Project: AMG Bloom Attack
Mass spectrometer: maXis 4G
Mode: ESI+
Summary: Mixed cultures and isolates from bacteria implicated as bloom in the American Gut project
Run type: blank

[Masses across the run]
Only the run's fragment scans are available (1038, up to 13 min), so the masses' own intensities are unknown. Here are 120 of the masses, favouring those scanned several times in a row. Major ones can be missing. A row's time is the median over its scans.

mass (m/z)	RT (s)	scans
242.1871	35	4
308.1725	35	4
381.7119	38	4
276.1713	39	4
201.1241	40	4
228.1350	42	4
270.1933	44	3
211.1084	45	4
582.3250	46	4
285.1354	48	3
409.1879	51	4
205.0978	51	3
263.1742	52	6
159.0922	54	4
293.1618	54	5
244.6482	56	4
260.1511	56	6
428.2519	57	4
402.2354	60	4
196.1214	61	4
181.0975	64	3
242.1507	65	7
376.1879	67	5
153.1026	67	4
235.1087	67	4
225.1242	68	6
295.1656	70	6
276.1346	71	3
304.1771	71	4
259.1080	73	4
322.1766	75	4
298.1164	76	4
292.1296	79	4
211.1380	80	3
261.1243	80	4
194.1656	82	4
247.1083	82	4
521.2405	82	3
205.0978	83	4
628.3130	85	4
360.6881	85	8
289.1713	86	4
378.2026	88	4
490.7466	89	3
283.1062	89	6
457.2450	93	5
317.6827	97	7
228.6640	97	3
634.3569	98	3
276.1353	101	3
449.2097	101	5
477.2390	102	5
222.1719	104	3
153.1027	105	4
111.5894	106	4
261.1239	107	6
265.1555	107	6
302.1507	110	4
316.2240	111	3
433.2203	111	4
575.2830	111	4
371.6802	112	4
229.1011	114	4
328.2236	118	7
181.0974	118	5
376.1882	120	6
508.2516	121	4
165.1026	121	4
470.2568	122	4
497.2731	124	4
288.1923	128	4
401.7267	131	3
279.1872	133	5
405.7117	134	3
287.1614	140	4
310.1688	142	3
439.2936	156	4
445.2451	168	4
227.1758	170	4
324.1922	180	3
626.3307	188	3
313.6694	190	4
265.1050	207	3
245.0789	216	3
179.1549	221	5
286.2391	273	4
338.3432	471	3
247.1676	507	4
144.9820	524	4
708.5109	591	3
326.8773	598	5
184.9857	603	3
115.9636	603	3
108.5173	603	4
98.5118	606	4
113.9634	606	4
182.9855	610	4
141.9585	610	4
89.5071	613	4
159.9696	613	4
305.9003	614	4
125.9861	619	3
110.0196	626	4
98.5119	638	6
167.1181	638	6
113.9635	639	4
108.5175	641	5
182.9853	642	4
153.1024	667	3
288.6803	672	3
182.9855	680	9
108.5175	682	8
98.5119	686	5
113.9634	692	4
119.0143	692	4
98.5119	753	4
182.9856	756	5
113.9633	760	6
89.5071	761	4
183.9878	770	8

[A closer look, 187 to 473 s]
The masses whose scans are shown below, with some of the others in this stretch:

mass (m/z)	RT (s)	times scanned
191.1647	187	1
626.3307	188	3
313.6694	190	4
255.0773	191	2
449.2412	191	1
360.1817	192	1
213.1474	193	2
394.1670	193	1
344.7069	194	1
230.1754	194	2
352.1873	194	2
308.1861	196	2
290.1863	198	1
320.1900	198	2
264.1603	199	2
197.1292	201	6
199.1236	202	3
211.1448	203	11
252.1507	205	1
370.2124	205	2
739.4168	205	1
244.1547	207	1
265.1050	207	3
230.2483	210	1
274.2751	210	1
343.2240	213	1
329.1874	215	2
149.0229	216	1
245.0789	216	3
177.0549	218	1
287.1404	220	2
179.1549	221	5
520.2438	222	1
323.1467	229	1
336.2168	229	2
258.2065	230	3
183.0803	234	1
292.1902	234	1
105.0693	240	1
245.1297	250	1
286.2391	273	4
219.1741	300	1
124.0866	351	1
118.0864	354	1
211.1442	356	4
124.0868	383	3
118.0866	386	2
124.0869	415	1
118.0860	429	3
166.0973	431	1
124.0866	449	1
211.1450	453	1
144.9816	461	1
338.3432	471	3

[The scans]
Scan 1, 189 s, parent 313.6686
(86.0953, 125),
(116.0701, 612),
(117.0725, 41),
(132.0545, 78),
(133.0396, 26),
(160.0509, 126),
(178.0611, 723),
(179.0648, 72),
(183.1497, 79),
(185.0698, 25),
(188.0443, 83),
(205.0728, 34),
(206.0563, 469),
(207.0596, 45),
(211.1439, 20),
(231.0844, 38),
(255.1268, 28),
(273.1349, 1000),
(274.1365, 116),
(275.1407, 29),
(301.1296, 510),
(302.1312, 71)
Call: By mass alone: 86.0953 C5H12N+.

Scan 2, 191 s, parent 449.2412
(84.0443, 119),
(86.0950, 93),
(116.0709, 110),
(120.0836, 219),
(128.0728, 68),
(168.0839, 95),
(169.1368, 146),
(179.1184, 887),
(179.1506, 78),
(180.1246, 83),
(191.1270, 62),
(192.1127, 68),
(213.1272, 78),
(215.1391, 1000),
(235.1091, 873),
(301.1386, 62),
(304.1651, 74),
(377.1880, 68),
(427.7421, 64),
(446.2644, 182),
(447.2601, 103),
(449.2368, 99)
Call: Ion C22H33N4O6+, likely [M+H]+ of C22H32N4O6; structure open. (p = 0.74)

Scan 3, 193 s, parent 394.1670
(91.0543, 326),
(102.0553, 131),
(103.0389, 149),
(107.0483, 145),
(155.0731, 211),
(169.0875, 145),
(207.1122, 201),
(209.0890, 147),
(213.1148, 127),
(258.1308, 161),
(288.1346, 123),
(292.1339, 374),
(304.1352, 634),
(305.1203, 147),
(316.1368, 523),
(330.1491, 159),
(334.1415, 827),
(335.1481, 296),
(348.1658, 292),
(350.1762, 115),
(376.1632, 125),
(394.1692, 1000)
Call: Best ion formula, uncertain: C23H24NO5+. This scan alone may not settle the call. (p = 0.71)

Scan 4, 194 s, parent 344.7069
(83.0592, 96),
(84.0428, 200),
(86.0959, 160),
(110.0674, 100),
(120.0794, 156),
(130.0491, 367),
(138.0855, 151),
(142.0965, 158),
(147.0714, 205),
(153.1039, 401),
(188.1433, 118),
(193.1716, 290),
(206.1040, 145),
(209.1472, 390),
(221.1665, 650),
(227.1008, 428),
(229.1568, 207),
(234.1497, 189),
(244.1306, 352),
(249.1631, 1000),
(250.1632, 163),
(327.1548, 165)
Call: By mass alone: 86.0959 C5H12N+. Often a marker: 86.0959 (leucine or isoleucine immonium); isomers are possible.

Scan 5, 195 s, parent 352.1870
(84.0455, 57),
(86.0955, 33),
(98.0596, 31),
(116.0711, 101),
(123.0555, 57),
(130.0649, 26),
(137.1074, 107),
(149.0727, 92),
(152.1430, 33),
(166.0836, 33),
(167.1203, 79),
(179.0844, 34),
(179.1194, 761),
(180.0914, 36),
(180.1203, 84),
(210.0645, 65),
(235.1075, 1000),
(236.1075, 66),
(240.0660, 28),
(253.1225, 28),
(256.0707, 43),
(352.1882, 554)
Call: By mass alone: 137.1074 C8H13N2+, 116.0711 C5H10NO2+, 84.0455 C4H6NO+.

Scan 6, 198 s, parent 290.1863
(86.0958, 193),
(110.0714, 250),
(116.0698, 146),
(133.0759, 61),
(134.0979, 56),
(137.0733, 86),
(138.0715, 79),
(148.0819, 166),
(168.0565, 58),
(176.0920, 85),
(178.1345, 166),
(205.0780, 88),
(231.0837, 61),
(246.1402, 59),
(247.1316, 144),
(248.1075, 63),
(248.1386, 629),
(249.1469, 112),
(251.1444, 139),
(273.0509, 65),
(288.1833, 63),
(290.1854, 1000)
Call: Best ion formula, uncertain: C16H24N3O2+. This scan alone may not settle the call. (p = 0.72)

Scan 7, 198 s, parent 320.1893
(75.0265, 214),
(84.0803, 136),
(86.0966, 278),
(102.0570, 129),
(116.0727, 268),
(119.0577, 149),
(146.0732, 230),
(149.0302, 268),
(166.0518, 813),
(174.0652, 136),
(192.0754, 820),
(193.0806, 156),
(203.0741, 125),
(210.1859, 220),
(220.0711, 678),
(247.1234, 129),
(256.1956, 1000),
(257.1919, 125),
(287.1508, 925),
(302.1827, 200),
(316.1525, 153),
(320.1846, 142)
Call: Ion C15H30NO4S+, likely [M+H]+ of C15H29NO4S; structure open.

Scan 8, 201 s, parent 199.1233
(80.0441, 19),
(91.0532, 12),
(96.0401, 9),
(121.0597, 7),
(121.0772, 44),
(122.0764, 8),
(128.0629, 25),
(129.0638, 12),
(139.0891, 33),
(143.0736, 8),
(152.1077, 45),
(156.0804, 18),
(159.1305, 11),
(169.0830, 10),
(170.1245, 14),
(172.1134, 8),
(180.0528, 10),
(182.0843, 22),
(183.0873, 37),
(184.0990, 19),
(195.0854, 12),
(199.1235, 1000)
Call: Ion formula C13H15N2+; adduct and structure open. This scan alone may not settle the call.

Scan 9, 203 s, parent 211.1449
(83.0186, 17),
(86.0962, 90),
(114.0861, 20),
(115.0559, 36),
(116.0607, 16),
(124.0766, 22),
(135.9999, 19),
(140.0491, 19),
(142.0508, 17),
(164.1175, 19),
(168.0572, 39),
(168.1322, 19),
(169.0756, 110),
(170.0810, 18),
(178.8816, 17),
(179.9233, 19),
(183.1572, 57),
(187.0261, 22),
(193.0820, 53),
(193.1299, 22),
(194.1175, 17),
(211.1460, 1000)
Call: Ion formula C11H19N2O2+; adduct and structure open. This scan alone may not settle the call.

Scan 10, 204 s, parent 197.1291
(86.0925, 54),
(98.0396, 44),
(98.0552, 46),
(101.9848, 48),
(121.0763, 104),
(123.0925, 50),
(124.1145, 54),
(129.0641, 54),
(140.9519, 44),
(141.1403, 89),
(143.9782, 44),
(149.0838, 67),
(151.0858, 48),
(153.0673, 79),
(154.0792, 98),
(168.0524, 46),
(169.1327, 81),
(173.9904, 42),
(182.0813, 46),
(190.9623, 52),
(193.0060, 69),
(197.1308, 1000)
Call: Precursor loses CO to 169.1327, C2H6O to 151.0858. By mass alone: 141.1403 C8H17N2+, 123.0925 C7H11N2+.

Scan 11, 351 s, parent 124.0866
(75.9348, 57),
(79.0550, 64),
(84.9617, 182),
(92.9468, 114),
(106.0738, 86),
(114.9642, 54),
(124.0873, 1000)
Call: Best ion formula, uncertain: C6H10N3+. This scan alone may not settle the call.

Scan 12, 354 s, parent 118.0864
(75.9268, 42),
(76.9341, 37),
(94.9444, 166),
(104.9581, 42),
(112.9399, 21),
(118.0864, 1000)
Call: Best ion formula, uncertain: C5H12NO2+.

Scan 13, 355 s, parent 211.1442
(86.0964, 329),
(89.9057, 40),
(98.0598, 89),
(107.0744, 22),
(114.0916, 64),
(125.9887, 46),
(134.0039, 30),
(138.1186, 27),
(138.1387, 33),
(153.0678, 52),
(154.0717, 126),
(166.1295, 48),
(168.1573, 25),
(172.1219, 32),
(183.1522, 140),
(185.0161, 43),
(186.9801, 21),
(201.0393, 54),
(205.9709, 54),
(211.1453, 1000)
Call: [M+H]+ of C11H18N2O2; a weak lead is Cyclo(proline-leucine), CC(C)CC1NC(=O)C2CCCN2C1=O or something close to it.

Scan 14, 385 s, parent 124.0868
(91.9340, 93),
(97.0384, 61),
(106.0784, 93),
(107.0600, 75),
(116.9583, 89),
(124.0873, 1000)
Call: Ion C6H10N3+, likely [M+H]+ of C6H9N3; structure open.

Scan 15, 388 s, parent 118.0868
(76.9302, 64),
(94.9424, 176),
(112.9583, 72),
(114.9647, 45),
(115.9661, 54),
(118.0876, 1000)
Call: Best ion formula, uncertain: C5H12NO2+. This scan alone may not settle the call.

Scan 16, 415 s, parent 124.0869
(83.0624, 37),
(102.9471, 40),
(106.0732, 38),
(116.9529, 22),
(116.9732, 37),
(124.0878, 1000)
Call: Ion formula C6H10N3+; adduct and structure open. This scan alone may not settle the call.

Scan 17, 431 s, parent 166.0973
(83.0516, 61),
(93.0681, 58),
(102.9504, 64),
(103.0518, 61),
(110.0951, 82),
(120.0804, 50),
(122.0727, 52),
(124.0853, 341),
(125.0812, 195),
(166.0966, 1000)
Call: Ion formula C8H12N3O+; adduct and structure open. This scan alone may not settle the call.

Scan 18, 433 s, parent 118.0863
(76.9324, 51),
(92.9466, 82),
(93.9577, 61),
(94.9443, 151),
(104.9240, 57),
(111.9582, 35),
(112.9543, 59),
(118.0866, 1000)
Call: Best ion formula, uncertain: C5H12NO2+.

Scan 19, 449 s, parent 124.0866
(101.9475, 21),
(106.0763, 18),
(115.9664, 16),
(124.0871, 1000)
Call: Best ion formula, uncertain: C6H10N3+.

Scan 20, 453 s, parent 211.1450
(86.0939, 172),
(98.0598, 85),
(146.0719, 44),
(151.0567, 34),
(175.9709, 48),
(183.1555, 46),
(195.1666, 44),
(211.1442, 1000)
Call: Ion formula C11H19N2O2+; adduct and structure open. This scan alone may not settle the call.

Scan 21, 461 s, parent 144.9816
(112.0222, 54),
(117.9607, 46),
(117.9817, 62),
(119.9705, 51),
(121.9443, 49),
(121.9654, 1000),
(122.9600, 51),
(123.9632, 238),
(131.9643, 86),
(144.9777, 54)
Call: Reads as inorganic or metal-containing ion. (p = 0.80)

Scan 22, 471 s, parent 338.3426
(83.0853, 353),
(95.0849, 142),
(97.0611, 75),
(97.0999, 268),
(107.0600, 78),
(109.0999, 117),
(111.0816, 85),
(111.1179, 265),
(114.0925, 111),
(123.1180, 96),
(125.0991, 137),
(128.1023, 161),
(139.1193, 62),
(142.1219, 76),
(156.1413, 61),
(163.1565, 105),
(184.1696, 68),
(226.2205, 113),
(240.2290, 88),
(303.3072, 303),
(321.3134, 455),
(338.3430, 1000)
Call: Fragments: 321.3134 C22H41O+, 303.3072 C22H39+, 83.0853 C6H11+. Likely the lipid FA 22:1 amide (C22H43NO, [M+H]+). (p = 0.75)

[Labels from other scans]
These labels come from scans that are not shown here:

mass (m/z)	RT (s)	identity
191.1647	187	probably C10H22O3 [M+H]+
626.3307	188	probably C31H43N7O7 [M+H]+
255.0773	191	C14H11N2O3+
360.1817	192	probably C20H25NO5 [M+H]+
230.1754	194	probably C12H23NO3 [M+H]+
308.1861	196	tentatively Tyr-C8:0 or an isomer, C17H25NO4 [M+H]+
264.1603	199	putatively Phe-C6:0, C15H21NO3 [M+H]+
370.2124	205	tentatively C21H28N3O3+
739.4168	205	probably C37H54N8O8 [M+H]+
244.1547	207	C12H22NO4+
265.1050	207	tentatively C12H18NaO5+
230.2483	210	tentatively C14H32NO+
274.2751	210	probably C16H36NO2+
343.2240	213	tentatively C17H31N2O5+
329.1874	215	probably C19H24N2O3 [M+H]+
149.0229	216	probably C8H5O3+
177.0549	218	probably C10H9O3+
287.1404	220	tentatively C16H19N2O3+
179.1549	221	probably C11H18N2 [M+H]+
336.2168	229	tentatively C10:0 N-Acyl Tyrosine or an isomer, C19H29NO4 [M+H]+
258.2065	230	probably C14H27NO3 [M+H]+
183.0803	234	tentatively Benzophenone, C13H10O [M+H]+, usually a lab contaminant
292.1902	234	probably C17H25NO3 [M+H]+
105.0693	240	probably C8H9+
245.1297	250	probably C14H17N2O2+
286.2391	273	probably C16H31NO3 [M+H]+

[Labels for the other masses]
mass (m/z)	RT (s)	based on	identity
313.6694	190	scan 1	no label
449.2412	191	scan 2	probably C22H32N4O6 [M+H]+
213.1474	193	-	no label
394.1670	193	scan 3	tentatively C23H24NO5+
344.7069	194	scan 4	no label
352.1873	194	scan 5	no label
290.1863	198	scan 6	tentatively C16H24N3O2+
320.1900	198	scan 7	probably C15H29NO4S [M+H]+
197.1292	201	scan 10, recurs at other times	no label (perhaps background, or a peak's tail)
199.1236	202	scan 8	probably C13H15N2+
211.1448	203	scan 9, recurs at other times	probably C11H19N2O2+ (perhaps background, or a peak's tail)
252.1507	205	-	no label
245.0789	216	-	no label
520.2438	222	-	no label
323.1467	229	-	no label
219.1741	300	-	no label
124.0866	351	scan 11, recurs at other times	tentatively C6H10N3+ (perhaps background, or a peak's tail)
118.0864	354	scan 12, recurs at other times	tentatively C5H12NO2+ (perhaps background, or a peak's tail)
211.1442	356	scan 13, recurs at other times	tentatively Cyclo(proline-leucine) or an isomer, C11H18N2O2 [M+H]+ (perhaps background, or a peak's tail)
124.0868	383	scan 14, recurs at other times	probably C6H9N3 [M+H]+ (perhaps background, or a peak's tail)
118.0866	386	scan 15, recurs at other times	tentatively C5H12NO2+ (perhaps background, or a peak's tail)
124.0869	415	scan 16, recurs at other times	probably C6H10N3+ (perhaps background, or a peak's tail)
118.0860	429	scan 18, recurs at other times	tentatively C5H12NO2+ (perhaps background, or a peak's tail)
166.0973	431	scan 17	probably C8H12N3O+
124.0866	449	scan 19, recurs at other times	tentatively C6H10N3+ (perhaps background, or a peak's tail)
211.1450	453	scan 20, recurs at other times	probably C11H19N2O2+ (perhaps background, or a peak's tail)
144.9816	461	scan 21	probably an inorganic or metal-containing ion
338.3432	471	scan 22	likely FA 22:1 amide, C22H43NO [M+H]+, usually a lab contaminant